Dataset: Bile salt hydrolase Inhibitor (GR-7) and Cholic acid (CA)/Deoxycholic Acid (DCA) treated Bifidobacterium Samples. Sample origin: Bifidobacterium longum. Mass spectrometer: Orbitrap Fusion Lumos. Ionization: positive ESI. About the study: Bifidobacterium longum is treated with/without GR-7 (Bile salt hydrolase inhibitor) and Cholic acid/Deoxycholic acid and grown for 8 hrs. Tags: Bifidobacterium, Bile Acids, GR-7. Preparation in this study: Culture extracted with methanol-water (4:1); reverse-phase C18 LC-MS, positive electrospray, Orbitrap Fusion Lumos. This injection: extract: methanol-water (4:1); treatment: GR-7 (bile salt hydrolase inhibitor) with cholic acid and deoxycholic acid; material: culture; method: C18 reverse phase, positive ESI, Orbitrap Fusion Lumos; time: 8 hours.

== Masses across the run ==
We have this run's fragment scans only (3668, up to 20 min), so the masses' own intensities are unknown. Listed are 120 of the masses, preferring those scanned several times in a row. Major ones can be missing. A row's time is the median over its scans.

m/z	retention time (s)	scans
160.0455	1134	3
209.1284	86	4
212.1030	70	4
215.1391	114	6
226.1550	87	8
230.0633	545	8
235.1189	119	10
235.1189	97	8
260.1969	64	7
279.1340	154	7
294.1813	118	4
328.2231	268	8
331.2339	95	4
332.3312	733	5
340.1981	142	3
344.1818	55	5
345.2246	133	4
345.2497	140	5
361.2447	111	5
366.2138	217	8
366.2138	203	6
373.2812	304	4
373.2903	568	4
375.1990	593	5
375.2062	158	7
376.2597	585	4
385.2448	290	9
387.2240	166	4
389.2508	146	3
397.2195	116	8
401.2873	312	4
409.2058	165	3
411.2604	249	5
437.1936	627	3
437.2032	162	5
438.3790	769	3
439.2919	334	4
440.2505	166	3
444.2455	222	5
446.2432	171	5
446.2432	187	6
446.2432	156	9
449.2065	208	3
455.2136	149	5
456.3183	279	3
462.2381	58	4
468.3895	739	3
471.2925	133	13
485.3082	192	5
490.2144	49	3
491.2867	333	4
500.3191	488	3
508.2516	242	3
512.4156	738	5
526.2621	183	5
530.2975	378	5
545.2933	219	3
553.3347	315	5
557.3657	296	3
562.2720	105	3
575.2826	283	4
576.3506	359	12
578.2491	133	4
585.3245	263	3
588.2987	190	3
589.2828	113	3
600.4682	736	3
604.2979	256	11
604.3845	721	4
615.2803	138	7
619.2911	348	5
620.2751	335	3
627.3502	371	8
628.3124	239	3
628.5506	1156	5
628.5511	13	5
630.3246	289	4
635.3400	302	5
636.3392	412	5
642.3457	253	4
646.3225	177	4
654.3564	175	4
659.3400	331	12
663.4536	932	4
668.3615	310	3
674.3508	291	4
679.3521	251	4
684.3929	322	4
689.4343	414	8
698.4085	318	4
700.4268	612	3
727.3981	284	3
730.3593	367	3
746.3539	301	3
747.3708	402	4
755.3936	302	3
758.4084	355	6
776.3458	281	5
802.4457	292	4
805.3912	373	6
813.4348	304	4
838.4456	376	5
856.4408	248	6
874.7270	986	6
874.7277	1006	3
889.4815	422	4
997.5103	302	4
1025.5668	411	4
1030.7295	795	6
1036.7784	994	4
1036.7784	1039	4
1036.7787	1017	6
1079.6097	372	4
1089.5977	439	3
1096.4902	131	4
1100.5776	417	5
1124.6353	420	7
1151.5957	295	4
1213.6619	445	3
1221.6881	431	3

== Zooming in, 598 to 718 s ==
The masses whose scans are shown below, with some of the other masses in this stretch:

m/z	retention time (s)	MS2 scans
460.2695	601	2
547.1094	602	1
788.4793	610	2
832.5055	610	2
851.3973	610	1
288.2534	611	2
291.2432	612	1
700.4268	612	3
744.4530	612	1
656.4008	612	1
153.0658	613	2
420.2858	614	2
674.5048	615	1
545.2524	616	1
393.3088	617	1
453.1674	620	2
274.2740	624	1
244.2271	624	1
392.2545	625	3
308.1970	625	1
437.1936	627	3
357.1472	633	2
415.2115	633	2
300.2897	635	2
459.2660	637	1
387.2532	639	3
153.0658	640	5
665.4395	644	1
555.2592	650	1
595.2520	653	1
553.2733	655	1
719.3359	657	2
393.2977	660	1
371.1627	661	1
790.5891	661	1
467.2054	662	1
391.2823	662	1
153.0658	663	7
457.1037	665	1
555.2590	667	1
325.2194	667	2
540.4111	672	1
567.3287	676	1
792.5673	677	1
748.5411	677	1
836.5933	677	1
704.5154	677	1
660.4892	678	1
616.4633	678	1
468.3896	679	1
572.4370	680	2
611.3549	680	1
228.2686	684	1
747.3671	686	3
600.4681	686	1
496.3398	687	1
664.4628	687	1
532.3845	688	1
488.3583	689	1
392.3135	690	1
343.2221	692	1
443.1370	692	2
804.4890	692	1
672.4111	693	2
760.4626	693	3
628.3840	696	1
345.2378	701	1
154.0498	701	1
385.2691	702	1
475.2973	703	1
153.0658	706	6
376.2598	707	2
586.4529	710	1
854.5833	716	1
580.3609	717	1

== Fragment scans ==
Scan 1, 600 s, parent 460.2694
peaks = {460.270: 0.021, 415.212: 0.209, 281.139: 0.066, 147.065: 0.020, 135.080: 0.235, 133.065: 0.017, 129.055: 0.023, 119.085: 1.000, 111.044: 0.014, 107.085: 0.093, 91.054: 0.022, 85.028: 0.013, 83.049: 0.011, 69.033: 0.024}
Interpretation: Precursor ion composition C26H38NO6+; no structure assigned.
Annotated peaks: 107.085 = C8H11+ | 119.085 = C9H11+ | 135.080 = C9H11O+ | 281.139 = C15H21O5+ (loss of C11H17NO) | 415.212 = C24H31O6+ (loss of C2H7N) | 460.270 = C26H38NO6+ (precursor)

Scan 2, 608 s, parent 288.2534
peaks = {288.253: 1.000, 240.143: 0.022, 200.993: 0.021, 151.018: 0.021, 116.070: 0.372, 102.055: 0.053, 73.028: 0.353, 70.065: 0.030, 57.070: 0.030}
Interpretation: Ion formula C16H34NO3+; adduct and structure open.
Annotated peaks: 57.070 = C4H9+ | 70.065 = C4H8N+ | 73.028 = C3H5O2+ | 102.055 = C4H8NO2+ (loss of C12H26O) | 116.070 = C5H10NO2+ (loss of C11H24O) | 288.253 = C16H34NO3+ (precursor)

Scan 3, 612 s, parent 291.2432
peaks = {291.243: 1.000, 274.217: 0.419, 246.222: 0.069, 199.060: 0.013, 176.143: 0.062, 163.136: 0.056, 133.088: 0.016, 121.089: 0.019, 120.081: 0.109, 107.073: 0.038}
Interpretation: Ion C18H31N2O+, likely [M+H]+ of C18H30N2O; structure open.
Annotated peaks: 120.081 = C8H10N+ (loss of C10H21NO) | 163.136 = C11H17N+• | 176.143 = C12H18N+ (loss of C6H13NO) | 246.222 = C17H28N+ (loss of CH3NO) | 274.217 = C18H28NO+ (loss of NH3) | 291.243 = C18H31N2O+ (precursor)

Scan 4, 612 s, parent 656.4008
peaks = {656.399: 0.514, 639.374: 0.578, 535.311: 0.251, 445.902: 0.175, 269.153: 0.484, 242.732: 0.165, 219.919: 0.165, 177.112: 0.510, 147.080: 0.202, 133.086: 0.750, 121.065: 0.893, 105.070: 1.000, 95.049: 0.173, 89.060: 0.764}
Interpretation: Ion C34H58NO11+, likely [M+NH4]+ of C34H54O11; structure open.
Annotated peaks: 89.060 = C4H9O2+ | 95.049 = C6H7O+ | 105.070 = C8H9+ | 121.065 = C8H9O+ | 133.086 = C6H13O3+ | 147.080 = C10H11O+ | 177.112 = C8H17O4+ | 269.153 = C18H21O2+ | 535.311 = C26H47O11+ (loss of C8H11N) | 639.374 = C34H55O11+ (loss of NH3) | 656.399 = C34H58NO11+ (precursor)
Chance of each structure for C34H54O11 [M+NH4]+: 0.11 CC(c1ccccc1)c1ccc(OCCOCCOCCOCCOCCOCCOCCOCCOCCOCCO)cc1 (in silico) | 0.89 none of these

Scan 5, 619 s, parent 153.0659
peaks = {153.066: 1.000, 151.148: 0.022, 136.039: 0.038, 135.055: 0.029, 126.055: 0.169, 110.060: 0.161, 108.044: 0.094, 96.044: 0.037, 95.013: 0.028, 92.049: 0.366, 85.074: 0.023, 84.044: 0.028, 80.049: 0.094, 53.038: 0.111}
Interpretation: [M+H]+ of C7H8N2O2; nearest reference c1cn(C)cc(C(=N)O)c1=O, or a close isomer.
Annotated peaks: 53.038 = C4H5+ (loss of C3H4N2O2) | 80.049 = C5H6N+ (loss of C2H3NO2) | 84.044 = C4H6NO+ (loss of C3H3NO) | 92.049 = C6H6N+ (loss of CH3NO2) | 95.013 = C5H3O2+ (loss of C2H6N2) | 108.044 = C6H6NO+ (loss of CH3NO) | 136.039 = C7H6NO2+ (loss of NH3) | 153.066 = C7H9N2O2+ (precursor)

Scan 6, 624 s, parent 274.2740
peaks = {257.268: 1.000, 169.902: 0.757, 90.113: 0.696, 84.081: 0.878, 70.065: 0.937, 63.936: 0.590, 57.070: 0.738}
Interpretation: Ion formula C16H36NO2+; adduct and structure open. Much of the strong signal is not assigned to this ion.

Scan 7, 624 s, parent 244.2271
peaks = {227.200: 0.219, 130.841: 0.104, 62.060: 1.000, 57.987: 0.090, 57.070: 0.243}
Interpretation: Fragments are those of a N-acylethanolamine. Mass fits NAE 12:0, C14H29NO2, as [M+H]+.
Annotated peaks: 57.070 = C4H9+ (loss of C10H21NO2) | 62.060 = C2H8NO+ (loss of C12H22O) | 227.200 = C14H27O2+ (loss of NH3)

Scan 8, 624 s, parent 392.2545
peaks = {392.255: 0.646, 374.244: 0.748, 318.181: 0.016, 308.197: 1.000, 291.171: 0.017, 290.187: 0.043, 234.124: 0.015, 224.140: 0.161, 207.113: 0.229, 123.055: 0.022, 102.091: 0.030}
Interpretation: Ion formula C21H34N3O4+; adduct and structure open.
Annotated peaks: 207.113 = C11H15N2O2+ (loss of C10H19NO2) | 224.140 = C11H18N3O2+ (loss of C10H16O2) | 290.187 = C16H24N3O2+ (loss of C5H10O2) | 308.197 = C16H26N3O3+ (loss of C5H8O) | 374.244 = C21H32N3O3+ (loss of H2O) | 392.255 = C21H34N3O4+ (precursor)

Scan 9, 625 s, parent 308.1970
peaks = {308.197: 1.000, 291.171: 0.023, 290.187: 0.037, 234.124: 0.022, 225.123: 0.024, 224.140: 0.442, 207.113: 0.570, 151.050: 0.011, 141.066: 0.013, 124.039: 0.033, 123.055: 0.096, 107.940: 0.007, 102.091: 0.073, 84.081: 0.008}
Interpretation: Ion formula C16H26N3O3+; adduct and structure open.
Annotated peaks: 102.091 = C5H12NO+ | 123.055 = C6H7N2O+ (loss of C10H19NO2) | 124.039 = C6H6NO2+ (loss of C10H20N2O) | 207.113 = C11H15N2O2+ (loss of C5H11NO) | 224.140 = C11H18N3O2+ (loss of C5H8O) | 225.123 = C11H17N2O3+ (loss of C5H9N) | 290.187 = C16H24N3O2+ (loss of H2O) | 308.197 = C16H26N3O3+ (precursor)

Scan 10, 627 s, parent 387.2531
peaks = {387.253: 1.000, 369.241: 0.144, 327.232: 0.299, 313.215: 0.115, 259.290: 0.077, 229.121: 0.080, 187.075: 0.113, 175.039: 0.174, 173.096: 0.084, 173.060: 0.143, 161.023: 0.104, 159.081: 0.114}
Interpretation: Ion formula C24H35O4+; adduct and structure open.
Annotated peaks: 159.081 = C11H11O+ | 161.023 = C9H5O3+ | 173.060 = C11H9O2+ | 173.096 = C12H13O+ | 175.039 = C10H7O3+ | 187.075 = C12H11O2+ | 229.121 = C15H17O2+ (loss of C9H18O2) | 313.215 = C21H29O2+ (loss of C3H6O2) | 327.232 = C22H31O2+ (loss of C2H4O2) | 369.241 = C24H33O3+ (loss of H2O) | 387.253 = C24H35O4+ (precursor)

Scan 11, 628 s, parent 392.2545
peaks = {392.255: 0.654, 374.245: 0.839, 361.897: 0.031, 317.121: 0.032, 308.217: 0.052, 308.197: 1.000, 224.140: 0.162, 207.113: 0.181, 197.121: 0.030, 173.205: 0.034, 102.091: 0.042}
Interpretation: Ion C21H34N3O4+, likely [M+H]+ of C21H33N3O4; structure open.
Annotated peaks: 102.091 = C5H12NO+ | 207.113 = C11H15N2O2+ (loss of C10H19NO2) | 224.140 = C11H18N3O2+ (loss of C10H16O2) | 308.197 = C16H26N3O3+ (loss of C5H8O) | 392.255 = C21H34N3O4+ (precursor)
Chance of each structure for C21H33N3O4 [M+H]+: 0.04 CC(C)(C)C(=O)Nc1cc(NC(=O)C(C)(C)C)c(O)c(NC(=O)C(C)(C)C)c1 (in silico) | 0.04 CC(C)CC(=O)Nc1cc(NC(=O)CC(C)C)c(O)c(NC(=O)CC(C)C)c1 (in silico) | 0.03 CCCCC(=O)Nc1cc(NC(=O)CCCC)c(O)c(NC(=O)CCCC)c1 (in silico) | 0.89 none of these

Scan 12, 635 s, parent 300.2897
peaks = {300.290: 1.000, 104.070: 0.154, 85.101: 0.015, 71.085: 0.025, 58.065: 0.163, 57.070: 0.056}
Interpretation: Ion formula C18H38NO2+; adduct and structure open.
Annotated peaks: 57.070 = C4H9+ | 58.065 = C3H8N+ | 71.085 = C5H11+ | 85.101 = C6H13+ | 104.070 = C4H10NO2+ (loss of C14H28) | 300.290 = C18H38NO2+ (precursor)
Chance of each structure: 0.06 laurcetium, CCCCCCCCCCCC[N+](C)(C)CC(=O)OCC as [M]+ | 0.04 carboxymethyl-dimethyl-tetradecylazanium, CCCCCCCCCCCCCC[N+](C)(C)CC(=O)O as [M+H]+ | 0.90 none of these

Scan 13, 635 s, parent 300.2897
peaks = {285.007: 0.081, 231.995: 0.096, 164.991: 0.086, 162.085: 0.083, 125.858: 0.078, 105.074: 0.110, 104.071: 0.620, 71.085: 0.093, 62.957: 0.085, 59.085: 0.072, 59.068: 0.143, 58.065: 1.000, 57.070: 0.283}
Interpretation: Ion formula C18H38NO2+; adduct and structure open.
Annotated peaks: 57.070 = C4H9+ | 58.065 = C3H8N+ | 59.085 = C4H11+ | 71.085 = C5H11+ | 104.071 = C4H10NO2+ (loss of C14H28)
Chance of each structure: 0.06 laurcetium, CCCCCCCCCCCC[N+](C)(C)CC(=O)OCC as [M]+ | 0.04 carboxymethyl-dimethyl-tetradecylazanium, CCCCCCCCCCCCCC[N+](C)(C)CC(=O)O as [M+H]+ | 0.90 none of these

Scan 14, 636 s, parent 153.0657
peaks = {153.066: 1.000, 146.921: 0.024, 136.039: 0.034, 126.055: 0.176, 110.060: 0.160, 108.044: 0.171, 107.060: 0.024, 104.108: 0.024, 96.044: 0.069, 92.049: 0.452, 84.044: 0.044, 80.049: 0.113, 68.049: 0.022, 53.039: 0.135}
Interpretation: [M+H]+ of C7H8N2O2; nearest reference Cn1ccc(=O)c(C(=N)O)c1, or a close isomer.
Annotated peaks: 53.039 = C4H5+ (loss of C3H4N2O2) | 68.049 = C4H6N+ (loss of C3H3NO2) | 80.049 = C5H6N+ (loss of C2H3NO2) | 84.044 = C4H6NO+ (loss of C3H3NO) | 92.049 = C6H6N+ (loss of CH3NO2) | 108.044 = C6H6NO+ (loss of CH3NO) | 136.039 = C7H6NO2+ (loss of NH3) | 153.066 = C7H9N2O2+ (precursor)

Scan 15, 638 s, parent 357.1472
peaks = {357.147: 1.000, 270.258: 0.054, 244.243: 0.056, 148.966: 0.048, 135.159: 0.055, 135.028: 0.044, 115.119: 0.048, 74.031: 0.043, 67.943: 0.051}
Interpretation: Ion formula probably C24H21O3+. May be an in-source fragment.

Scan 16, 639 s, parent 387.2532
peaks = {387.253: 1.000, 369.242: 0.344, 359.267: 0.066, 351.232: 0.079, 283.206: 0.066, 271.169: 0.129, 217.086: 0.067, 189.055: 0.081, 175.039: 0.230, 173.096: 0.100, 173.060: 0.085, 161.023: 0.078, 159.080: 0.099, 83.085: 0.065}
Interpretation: Ion formula probably C24H35O4+.
Annotated peaks: 83.085 = C6H11+ | 159.080 = C11H11O+ | 161.023 = C9H5O3+ | 173.060 = C11H9O2+ | 173.096 = C12H13O+ | 175.039 = C10H7O3+ | 189.055 = C11H9O3+ (loss of C13H26O) | 217.086 = C13H13O3+ (loss of C11H22O) | 271.169 = C18H23O2+ (loss of C6H12O2) | 283.206 = C20H27O+ (loss of C4H8O3) | 351.232 = C24H31O2+ (loss of 2 H2O) | 369.242 = C24H33O3+ (loss of H2O) | 387.253 = C24H35O4+ (precursor)

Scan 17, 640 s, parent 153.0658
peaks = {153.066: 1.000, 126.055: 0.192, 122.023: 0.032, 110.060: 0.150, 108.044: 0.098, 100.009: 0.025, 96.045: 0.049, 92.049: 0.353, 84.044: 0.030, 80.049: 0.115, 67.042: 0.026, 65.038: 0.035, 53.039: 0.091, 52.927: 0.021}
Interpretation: N1-Methyl-2-pyridone-5-carboxamide, Cn1cc(C(N)=O)ccc1=O or a close isomer (C7H8N2O2, [M+H]+).
Annotated peaks: 53.039 = C4H5+ (loss of C3H4N2O2) | 65.038 = C5H5+ (loss of C2H4N2O2) | 80.049 = C5H6N+ (loss of C2H3NO2) | 84.044 = C4H6NO+ (loss of C3H3NO) | 92.049 = C6H6N+ (loss of CH3NO2) | 96.045 = C5H6NO+ (loss of C2H3NO) | 108.044 = C6H6NO+ (loss of CH3NO) | 110.060 = C6H8NO+ (loss of HNCO) | 122.023 = C6H4NO2+ (loss of CH5N) | 126.055 = C6H8NO2+ (loss of HCN) | 153.066 = C7H9N2O2+ (precursor)
Chance of each structure for C7H8N2O2 [M+H]+: 0.48 N1-Methyl-2-pyridone-5-carboxamide, Cn1cc(C(N)=O)ccc1=O | 0.52 none of these

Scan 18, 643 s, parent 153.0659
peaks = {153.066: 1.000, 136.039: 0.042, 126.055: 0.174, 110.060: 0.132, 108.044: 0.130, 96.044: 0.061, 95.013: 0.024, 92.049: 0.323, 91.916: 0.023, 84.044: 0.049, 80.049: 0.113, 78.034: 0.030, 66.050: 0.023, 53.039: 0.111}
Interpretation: [M+H]+ of C7H8N2O2; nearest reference Cn1ccc(=O)c(C(=N)O)c1, or a close isomer.
Annotated peaks: 53.039 = C4H5+ (loss of C3H4N2O2) | 78.034 = C5H4N+ (loss of C2H5NO2) | 80.049 = C5H6N+ (loss of C2H3NO2) | 84.044 = C4H6NO+ (loss of C3H3NO) | 92.049 = C6H6N+ (loss of CH3NO2) | 95.013 = C5H3O2+ (loss of C2H6N2) | 108.044 = C6H6NO+ (loss of CH3NO) | 136.039 = C7H6NO2+ (loss of NH3) | 153.066 = C7H9N2O2+ (precursor)

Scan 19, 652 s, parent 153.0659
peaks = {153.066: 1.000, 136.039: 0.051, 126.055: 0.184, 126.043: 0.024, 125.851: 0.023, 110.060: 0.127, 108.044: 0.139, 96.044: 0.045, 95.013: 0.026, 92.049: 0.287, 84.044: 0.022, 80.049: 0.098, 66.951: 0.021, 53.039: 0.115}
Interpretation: C7H8N2O2, [M+H]+: Cn1ccc(=O)c(C(=N)O)c1 or an isomer (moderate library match).
Annotated peaks: 53.039 = C4H5+ (loss of C3H4N2O2) | 80.049 = C5H6N+ (loss of C2H3NO2) | 84.044 = C4H6NO+ (loss of C3H3NO) | 92.049 = C6H6N+ (loss of CH3NO2) | 95.013 = C5H3O2+ (loss of C2H6N2) | 108.044 = C6H6NO+ (loss of CH3NO) | 136.039 = C7H6NO2+ (loss of NH3) | 153.066 = C7H9N2O2+ (precursor)

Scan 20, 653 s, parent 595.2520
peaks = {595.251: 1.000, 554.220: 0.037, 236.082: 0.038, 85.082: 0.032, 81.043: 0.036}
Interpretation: Ion formula probably C31H40NaO10+. This ion alone may not settle the call.

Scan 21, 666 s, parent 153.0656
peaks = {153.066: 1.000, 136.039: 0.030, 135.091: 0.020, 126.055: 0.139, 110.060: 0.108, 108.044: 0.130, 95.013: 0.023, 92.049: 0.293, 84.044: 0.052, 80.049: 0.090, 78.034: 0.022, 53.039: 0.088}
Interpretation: C7H8N2O2, [M+H]+: Cn1ccc(=O)c(C(=N)O)c1 or an isomer (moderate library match).
Annotated peaks: 53.039 = C4H5+ (loss of C3H4N2O2) | 78.034 = C5H4N+ (loss of C2H5NO2) | 80.049 = C5H6N+ (loss of C2H3NO2) | 84.044 = C4H6NO+ (loss of C3H3NO) | 92.049 = C6H6N+ (loss of CH3NO2) | 95.013 = C5H3O2+ (loss of C2H6N2) | 108.044 = C6H6NO+ (loss of CH3NO) | 136.039 = C7H6NO2+ (loss of NH3) | 153.066 = C7H9N2O2+ (precursor)

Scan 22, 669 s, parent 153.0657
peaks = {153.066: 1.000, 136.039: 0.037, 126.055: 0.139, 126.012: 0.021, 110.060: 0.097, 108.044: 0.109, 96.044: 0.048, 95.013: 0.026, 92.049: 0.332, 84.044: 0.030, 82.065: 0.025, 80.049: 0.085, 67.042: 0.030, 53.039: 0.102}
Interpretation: C7H8N2O2, [M+H]+: Cn1ccc(=O)c(C(=N)O)c1 or an isomer (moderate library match). Alternative with the same formula: N1-Methyl-2-pyridone-5-carboxamide (Cn1cc(C(=N)O)ccc1=O).
Annotated peaks: 53.039 = C4H5+ (loss of C3H4N2O2) | 80.049 = C5H6N+ (loss of C2H3NO2) | 84.044 = C4H6NO+ (loss of C3H3NO) | 92.049 = C6H6N+ (loss of CH3NO2) | 95.013 = C5H3O2+ (loss of C2H6N2) | 108.044 = C6H6NO+ (loss of CH3NO) | 136.039 = C7H6NO2+ (loss of NH3) | 153.066 = C7H9N2O2+ (precursor)

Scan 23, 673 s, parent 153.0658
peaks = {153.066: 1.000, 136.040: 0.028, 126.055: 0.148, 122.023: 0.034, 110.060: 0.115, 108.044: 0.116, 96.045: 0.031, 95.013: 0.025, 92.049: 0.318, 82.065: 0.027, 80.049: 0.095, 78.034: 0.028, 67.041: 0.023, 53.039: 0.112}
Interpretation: N1-Methyl-2-pyridone-5-carboxamide, Cn1cc(C(N)=O)ccc1=O or a close isomer (C7H8N2O2, [M+H]+).
Annotated peaks: 53.039 = C4H5+ (loss of C3H4N2O2) | 78.034 = C5H4N+ (loss of C2H5NO2) | 80.049 = C5H6N+ (loss of C2H3NO2) | 82.065 = C5H8N+ (loss of C2HNO2) | 92.049 = C6H6N+ (loss of CH3NO2) | 95.013 = C5H3O2+ (loss of C2H6N2) | 96.045 = C5H6NO+ (loss of C2H3NO) | 108.044 = C6H6NO+ (loss of CH3NO) | 110.060 = C6H8NO+ (loss of HNCO) | 122.023 = C6H4NO2+ (loss of CH5N) | 126.055 = C6H8NO2+ (loss of HCN) | 136.040 = C7H6NO2+ (loss of NH3) | 153.066 = C7H9N2O2+ (precursor)
Chance of each structure for C7H8N2O2 [M+H]+: 0.48 N1-Methyl-2-pyridone-5-carboxamide, Cn1cc(C(N)=O)ccc1=O | 0.52 none of these

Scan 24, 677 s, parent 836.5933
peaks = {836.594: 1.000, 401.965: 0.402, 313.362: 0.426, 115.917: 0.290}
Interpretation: Ion formula C40H86NO16+; adduct and structure open. A better scan would help confirm this. Much of the strong signal is not assigned to this ion.

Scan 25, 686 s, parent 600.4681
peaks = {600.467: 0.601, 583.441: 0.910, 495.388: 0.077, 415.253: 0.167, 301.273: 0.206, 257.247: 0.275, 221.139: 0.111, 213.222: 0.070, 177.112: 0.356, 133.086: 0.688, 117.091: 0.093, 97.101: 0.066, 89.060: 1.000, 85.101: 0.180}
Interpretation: Formula C30H62O10, ion [M+NH4]+. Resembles Polidocanol (CCCCCCCCCCCCOCCOCCOCCOCCOCCOCCOCCOCCOCCO) but not peak for peak; possibly an isomer. Branching and double-bond position are not determined by this spectrum.
Annotated peaks: 85.101 = C6H13+ | 89.060 = C4H9O2+ | 97.101 = C7H13+ | 117.091 = C6H13O2+ | 133.086 = C6H13O3+ | 177.112 = C8H17O4+ | 213.222 = C14H29O+ | 221.139 = C10H21O5+ | 257.247 = C16H33O2+ | 301.273 = C18H37O3+ | 415.253 = C18H39O10+ (loss of C12H27N) | 583.441 = C30H63O10+ (loss of NH3) | 600.467 = C30H66NO10+ (precursor)

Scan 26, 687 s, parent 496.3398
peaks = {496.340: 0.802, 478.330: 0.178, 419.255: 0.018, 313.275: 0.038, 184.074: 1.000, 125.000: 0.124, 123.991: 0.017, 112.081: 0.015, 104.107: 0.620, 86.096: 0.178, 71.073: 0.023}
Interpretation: Lipid: LPC 16:0 (C24H50NO7P, [M+H]+).
Annotated peaks: 86.096 = C5H12N+ | 104.107 = C5H14NO+ | 125.000 = C2H6O4P+ | 184.074 = C5H15NO4P+ | 478.330 = C24H49NO6P+ (loss of H2O) | 496.340 = C24H51NO7P+ (precursor)

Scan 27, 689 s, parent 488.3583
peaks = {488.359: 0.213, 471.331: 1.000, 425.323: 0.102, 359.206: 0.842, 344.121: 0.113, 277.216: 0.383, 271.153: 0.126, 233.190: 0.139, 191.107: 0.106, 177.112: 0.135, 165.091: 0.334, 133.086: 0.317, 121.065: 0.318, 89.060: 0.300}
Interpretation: [M+NH4]+ of C26H46O7, probably CC(C)(C)CC(C)(C)c1ccc(OCCOCCOCCOCCOCCOCCO)cc1.
Annotated peaks: 121.065 = C8H9O+ | 165.091 = C10H13O2+ | 191.107 = C12H15O2+ | 233.190 = C16H25O+ (*CCOc1ccc(C(C)(C)CC(C)(C)C)cc1) | 271.153 = C14H23O5+ | 359.206 = C18H31O7+ (*c1ccc(OCCOCCOCCOCCOCCOCCO)cc1) | 471.331 = C26H47O7+ (loss of NH3) | 488.359 = C26H50NO7+ (precursor)
Chance of each structure for C26H46O7 [M+NH4]+: 0.75 CC(C)(C)CC(C)(C)c1ccc(OCCOCCOCCOCCOCCOCCO)cc1 | 0.25 none of these

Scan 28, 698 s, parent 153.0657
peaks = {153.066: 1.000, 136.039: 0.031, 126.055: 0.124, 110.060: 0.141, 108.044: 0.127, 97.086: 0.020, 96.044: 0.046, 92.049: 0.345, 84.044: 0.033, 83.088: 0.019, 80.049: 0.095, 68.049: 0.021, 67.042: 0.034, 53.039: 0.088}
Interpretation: Level 3: C7H8N2O2 | [M+H]+ | n1(C)ccc(=O)c(C(=N)O)c1 or isomer The spectrum does not separate it from N1-Methyl-2-pyridone-5-carboxamide (Cn1cc(C(=N)O)ccc1=O).
Annotated peaks: 53.039 = C4H5+ (loss of C3H4N2O2) | 68.049 = C4H6N+ (loss of C3H3NO2) | 80.049 = C5H6N+ (loss of C2H3NO2) | 84.044 = C4H6NO+ (loss of C3H3NO) | 92.049 = C6H6N+ (loss of CH3NO2) | 108.044 = C6H6NO+ (loss of CH3NO) | 136.039 = C7H6NO2+ (loss of NH3) | 153.066 = C7H9N2O2+ (precursor)

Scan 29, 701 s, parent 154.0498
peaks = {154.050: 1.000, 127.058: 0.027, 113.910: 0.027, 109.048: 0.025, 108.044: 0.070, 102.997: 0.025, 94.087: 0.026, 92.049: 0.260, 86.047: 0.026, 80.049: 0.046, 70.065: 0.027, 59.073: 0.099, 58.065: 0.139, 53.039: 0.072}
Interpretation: Ion C7H8NO3+, likely [M+H]+ of C7H7NO3; structure open.
Annotated peaks: 53.039 = C4H5+ (loss of C3H3NO3) | 70.065 = C4H8N+ (loss of C3O3) | 80.049 = C5H6N+ (loss of C2H2O3) | 92.049 = C6H6N+ (loss of CH2O3) | 108.044 = C6H6NO+ (loss of CH2O2) | 154.050 = C7H8NO3+ (precursor)

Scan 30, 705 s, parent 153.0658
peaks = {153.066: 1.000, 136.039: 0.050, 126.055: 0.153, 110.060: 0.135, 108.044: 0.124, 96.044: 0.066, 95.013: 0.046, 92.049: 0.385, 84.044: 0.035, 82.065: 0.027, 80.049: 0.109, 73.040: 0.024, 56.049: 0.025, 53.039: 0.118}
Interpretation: Level 3: C7H8N2O2 | [M+H]+ | Cn1ccc(=O)c(C(=N)O)c1 or isomer.
Annotated peaks: 53.039 = C4H5+ (loss of C3H4N2O2) | 80.049 = C5H6N+ (loss of C2H3NO2) | 84.044 = C4H6NO+ (loss of C3H3NO) | 92.049 = C6H6N+ (loss of CH3NO2) | 95.013 = C5H3O2+ (loss of C2H6N2) | 108.044 = C6H6NO+ (loss of CH3NO) | 136.039 = C7H6NO2+ (loss of NH3) | 153.066 = C7H9N2O2+ (precursor)

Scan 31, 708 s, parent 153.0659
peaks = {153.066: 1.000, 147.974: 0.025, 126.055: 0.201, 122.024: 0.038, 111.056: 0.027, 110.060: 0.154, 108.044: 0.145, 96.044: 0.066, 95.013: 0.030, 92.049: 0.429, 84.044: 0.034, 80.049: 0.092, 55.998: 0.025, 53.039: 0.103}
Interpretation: Ion formula C7H9N2O2+; adduct and structure open.
Annotated peaks: 53.039 = C4H5+ (loss of C3H4N2O2) | 80.049 = C5H6N+ (loss of C2H3NO2) | 84.044 = C4H6NO+ (loss of C3H3NO) | 92.049 = C6H6N+ (loss of CH3NO2) | 95.013 = C5H3O2+ (loss of C2H6N2) | 96.044 = C5H6NO+ (loss of C2H3NO) | 108.044 = C6H6NO+ (loss of CH3NO) | 110.060 = C6H8NO+ (loss of HNCO) | 111.056 = C5H7N2O+ (loss of C2H2O) | 122.024 = C6H4NO2+ (loss of CH5N) | 126.055 = C6H8NO2+ (loss of HCN) | 153.066 = C7H9N2O2+ (precursor)

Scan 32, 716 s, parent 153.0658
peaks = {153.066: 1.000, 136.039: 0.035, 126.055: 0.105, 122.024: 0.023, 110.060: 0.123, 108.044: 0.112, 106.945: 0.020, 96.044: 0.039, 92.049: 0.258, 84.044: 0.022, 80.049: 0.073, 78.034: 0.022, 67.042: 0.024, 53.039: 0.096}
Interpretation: [M+H]+ of C7H8N2O2; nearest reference Cn1ccc(=O)c(C(=N)O)c1, or a close isomer. Alternative with the same formula: N1-Methyl-2-pyridone-5-carboxamide (Cn1cc(C(=N)O)ccc1=O).
Annotated peaks: 53.039 = C4H5+ (loss of C3H4N2O2) | 78.034 = C5H4N+ (loss of C2H5NO2) | 80.049 = C5H6N+ (loss of C2H3NO2) | 84.044 = C4H6NO+ (loss of C3H3NO) | 92.049 = C6H6N+ (loss of CH3NO2) | 108.044 = C6H6NO+ (loss of CH3NO) | 136.039 = C7H6NO2+ (loss of NH3) | 153.066 = C7H9N2O2+ (precursor)

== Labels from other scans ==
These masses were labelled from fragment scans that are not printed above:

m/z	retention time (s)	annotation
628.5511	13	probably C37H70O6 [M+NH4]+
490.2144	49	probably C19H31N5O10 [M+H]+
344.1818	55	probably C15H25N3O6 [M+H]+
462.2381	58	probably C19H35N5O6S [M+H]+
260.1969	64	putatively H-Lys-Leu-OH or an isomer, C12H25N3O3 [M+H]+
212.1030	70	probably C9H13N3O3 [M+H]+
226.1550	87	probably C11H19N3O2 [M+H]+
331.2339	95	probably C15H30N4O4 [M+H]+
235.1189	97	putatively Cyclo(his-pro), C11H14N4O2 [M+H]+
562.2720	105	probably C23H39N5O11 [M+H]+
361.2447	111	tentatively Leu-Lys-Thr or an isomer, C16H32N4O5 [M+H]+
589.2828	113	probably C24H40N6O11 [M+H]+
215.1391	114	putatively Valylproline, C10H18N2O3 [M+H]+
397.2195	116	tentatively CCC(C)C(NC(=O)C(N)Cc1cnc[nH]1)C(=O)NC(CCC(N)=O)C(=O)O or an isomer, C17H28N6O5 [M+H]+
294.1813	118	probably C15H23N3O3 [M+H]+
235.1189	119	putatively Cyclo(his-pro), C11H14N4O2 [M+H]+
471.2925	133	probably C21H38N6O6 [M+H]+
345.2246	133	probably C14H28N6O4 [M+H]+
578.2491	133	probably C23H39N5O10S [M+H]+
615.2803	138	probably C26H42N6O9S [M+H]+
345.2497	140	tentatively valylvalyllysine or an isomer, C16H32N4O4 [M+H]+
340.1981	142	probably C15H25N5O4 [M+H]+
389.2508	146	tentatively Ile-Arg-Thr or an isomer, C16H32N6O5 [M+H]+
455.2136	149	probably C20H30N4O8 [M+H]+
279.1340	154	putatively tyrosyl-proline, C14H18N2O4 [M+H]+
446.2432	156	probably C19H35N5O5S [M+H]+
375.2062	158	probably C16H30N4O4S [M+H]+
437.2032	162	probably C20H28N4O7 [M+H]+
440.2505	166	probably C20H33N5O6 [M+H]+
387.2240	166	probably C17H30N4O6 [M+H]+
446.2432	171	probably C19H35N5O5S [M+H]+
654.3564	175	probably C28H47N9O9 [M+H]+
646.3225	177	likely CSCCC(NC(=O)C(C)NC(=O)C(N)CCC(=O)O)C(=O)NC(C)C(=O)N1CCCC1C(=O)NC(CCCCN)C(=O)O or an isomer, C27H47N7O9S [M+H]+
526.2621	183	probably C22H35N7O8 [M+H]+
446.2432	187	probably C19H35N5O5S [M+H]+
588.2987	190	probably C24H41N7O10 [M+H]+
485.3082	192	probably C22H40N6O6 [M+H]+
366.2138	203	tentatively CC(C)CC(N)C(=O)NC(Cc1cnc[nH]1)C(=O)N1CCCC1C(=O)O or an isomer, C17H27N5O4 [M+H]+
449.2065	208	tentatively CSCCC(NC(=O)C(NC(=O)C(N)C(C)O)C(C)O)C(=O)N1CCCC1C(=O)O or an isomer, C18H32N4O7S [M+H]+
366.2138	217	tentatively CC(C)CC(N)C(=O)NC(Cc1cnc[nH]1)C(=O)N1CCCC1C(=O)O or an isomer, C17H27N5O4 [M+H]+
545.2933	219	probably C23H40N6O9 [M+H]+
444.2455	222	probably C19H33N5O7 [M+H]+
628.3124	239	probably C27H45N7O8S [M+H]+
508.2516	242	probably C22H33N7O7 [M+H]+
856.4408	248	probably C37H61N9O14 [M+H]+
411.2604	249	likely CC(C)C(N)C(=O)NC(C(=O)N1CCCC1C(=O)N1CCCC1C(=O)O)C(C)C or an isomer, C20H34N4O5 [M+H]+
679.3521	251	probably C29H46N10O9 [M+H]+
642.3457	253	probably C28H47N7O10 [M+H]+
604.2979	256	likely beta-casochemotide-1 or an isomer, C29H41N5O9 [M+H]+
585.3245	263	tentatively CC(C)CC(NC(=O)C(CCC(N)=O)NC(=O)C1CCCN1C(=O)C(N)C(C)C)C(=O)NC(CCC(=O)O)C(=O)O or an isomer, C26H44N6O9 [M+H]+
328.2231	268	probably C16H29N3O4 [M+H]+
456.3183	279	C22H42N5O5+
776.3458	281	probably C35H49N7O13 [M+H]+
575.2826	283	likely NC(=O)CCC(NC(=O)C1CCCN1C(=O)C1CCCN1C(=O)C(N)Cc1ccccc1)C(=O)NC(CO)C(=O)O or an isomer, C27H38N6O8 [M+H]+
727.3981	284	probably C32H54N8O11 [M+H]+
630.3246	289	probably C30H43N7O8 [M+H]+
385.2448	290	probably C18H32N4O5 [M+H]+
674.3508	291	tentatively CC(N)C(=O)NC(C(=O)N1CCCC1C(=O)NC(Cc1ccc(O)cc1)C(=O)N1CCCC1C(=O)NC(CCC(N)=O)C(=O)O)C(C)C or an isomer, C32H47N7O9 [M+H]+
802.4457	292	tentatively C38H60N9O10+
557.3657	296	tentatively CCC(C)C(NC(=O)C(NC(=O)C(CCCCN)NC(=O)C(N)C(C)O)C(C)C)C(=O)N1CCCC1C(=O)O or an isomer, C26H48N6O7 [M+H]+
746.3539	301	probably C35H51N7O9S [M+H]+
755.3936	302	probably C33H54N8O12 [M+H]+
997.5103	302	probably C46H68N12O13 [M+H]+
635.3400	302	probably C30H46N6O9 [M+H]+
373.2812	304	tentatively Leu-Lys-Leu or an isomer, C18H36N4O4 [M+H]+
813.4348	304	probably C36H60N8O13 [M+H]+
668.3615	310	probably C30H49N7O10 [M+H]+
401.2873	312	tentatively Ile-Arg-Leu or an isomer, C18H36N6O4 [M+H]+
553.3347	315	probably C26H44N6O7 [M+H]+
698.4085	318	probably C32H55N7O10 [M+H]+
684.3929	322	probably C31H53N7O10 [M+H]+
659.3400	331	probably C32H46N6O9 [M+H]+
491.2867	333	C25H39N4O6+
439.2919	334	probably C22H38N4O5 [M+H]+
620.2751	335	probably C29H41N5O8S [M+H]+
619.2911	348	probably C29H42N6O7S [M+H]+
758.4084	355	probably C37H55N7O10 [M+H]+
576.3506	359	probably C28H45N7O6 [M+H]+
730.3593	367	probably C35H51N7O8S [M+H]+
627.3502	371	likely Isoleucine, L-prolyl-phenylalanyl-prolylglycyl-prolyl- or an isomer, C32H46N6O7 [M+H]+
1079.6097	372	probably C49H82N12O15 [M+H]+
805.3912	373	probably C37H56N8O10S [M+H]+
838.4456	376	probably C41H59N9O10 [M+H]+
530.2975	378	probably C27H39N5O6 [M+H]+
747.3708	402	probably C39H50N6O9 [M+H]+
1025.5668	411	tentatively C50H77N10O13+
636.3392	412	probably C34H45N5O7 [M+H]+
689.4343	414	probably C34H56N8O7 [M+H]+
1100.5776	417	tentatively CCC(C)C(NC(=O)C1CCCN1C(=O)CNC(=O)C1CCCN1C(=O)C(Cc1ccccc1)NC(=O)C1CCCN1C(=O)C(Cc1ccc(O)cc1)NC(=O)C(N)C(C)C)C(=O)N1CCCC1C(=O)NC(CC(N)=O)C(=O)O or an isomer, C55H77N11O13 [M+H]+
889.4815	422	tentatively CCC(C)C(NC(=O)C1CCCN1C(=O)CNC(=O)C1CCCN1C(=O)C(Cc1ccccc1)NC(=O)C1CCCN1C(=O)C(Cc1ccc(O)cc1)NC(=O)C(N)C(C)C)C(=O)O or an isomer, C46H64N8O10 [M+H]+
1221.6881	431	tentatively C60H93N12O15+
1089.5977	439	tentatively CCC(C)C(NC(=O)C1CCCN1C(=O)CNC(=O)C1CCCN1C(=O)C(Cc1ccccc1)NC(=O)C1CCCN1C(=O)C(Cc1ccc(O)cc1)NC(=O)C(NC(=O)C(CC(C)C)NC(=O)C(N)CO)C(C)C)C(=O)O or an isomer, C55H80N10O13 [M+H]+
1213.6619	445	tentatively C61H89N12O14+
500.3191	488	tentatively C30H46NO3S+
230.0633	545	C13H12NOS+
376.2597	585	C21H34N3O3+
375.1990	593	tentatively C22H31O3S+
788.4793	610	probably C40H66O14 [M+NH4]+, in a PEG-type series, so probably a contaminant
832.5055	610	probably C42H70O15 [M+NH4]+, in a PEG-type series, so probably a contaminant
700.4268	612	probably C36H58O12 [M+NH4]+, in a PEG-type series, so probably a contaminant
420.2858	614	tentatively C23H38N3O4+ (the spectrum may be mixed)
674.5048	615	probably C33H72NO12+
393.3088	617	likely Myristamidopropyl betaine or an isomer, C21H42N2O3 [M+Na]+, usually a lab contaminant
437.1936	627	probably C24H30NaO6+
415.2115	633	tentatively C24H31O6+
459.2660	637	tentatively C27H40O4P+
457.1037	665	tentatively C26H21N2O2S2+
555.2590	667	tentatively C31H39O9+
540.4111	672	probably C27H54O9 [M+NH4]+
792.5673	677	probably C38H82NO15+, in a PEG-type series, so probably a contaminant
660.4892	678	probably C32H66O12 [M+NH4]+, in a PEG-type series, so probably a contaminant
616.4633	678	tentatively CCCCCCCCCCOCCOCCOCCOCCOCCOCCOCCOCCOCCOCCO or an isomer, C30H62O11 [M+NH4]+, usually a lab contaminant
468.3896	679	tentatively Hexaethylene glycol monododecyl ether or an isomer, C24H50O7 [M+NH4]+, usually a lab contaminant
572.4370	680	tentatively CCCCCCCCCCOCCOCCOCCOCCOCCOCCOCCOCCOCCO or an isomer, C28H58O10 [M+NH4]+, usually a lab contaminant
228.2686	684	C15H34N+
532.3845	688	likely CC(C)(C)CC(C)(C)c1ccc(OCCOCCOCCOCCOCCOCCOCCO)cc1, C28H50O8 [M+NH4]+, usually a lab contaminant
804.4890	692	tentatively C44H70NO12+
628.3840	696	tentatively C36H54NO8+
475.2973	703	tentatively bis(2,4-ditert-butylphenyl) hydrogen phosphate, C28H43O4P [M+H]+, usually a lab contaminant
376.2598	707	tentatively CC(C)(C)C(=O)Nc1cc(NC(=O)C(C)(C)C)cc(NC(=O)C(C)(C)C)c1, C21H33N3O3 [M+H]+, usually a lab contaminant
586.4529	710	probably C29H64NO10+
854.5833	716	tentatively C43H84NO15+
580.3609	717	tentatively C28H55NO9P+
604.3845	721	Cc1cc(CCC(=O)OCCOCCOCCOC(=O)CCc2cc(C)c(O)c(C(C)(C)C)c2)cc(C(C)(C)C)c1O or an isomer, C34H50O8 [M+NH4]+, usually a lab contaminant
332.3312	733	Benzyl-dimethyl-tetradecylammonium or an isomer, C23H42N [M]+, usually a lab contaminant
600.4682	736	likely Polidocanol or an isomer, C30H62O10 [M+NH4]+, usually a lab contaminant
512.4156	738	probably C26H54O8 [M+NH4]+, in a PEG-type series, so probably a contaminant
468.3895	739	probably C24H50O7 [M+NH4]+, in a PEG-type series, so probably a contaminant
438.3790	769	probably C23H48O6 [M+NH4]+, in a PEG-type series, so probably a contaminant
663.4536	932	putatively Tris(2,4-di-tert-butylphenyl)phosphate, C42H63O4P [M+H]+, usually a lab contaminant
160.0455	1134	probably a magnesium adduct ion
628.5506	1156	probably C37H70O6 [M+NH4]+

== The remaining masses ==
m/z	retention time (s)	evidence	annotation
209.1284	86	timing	probably [M+H-NH3]+ of the molecule that gives 226.1550 (C11H19N3O2)
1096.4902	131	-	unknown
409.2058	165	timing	probably [M+Na]+ of the molecule that gives 387.2240 (C17H30N4O6)
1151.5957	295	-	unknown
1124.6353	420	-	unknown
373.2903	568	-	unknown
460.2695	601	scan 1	C26H38NO6+
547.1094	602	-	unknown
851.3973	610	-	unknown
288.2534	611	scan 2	C16H34NO3+
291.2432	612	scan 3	probably C18H30N2O [M+H]+
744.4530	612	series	likely a PEG-type polymer or detergent, one of a series with steps of C2H4O
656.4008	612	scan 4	probably C34H54O11 [M+NH4]+, in a PEG-type series, so probably a contaminant
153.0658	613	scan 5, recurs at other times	tentatively Cn1ccc(=O)c(C(=N)O)c1 or an isomer, C7H8N2O2 [M+H]+ (perhaps background, or a peak's tail)
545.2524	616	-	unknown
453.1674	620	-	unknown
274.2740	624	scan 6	probably C16H36NO2+ (the spectrum may be mixed)
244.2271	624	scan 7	NAE 12:0, C14H29NO2 [M+H]+
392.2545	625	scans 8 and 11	probably C21H33N3O4 [M+H]+
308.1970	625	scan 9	C16H26N3O3+
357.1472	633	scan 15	tentatively C24H21O3+
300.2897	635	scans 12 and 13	C18H38NO2+
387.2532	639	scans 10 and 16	C24H35O4+
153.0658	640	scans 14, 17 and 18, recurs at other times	N1-Methyl-2-pyridone-5-carboxamide or an isomer, C7H8N2O2 [M+H]+ (perhaps background, or a peak's tail)
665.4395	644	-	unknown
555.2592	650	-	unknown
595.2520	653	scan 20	tentatively C31H40NaO10+
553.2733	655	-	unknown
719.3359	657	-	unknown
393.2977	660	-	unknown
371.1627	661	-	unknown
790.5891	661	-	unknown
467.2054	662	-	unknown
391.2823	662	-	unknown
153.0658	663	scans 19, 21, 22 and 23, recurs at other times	N1-Methyl-2-pyridone-5-carboxamide or an isomer, C7H8N2O2 [M+H]+ (perhaps background, or a peak's tail)
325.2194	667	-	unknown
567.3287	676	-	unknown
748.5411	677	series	likely a PEG-type polymer or detergent, one of a series with steps of C2H4O
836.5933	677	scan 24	probably C40H86NO16+ (the spectrum may be mixed), in a PEG-type series, so probably a contaminant
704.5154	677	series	likely a PEG-type polymer or detergent, one of a series with steps of C2H4O
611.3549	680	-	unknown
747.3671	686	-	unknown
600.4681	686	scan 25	tentatively Polidocanol or an isomer, C30H62O10 [M+NH4]+, usually a lab contaminant
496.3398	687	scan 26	LPC 16:0, C24H50NO7P [M+H]+
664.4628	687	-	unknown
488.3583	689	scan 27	likely CC(C)(C)CC(C)(C)c1ccc(OCCOCCOCCOCCOCCOCCO)cc1, C26H46O7 [M+NH4]+, usually a lab contaminant
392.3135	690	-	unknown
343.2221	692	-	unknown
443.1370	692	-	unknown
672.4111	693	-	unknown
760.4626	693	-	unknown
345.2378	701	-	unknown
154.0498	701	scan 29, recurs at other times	probably C7H7NO3 [M+H]+ (perhaps background, or a peak's tail)
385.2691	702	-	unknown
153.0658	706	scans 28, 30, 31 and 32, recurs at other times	tentatively Cn1ccc(=O)c(C(=N)O)c1 or an isomer, C7H8N2O2 [M+H]+ (perhaps background, or a peak's tail)
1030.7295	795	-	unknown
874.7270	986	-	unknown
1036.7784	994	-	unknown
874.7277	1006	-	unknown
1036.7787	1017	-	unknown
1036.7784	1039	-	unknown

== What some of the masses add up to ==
- At 87 s, 2 masses probably come from one molecule, C11H19N3O2: 226.1550 [M+H]+ and 209.1284 [M+H-NH3]+.
- At 166 s, 2 masses probably come from one molecule, C17H30N4O6: 387.2240 [M+H]+ and 409.2058 [M+Na]+.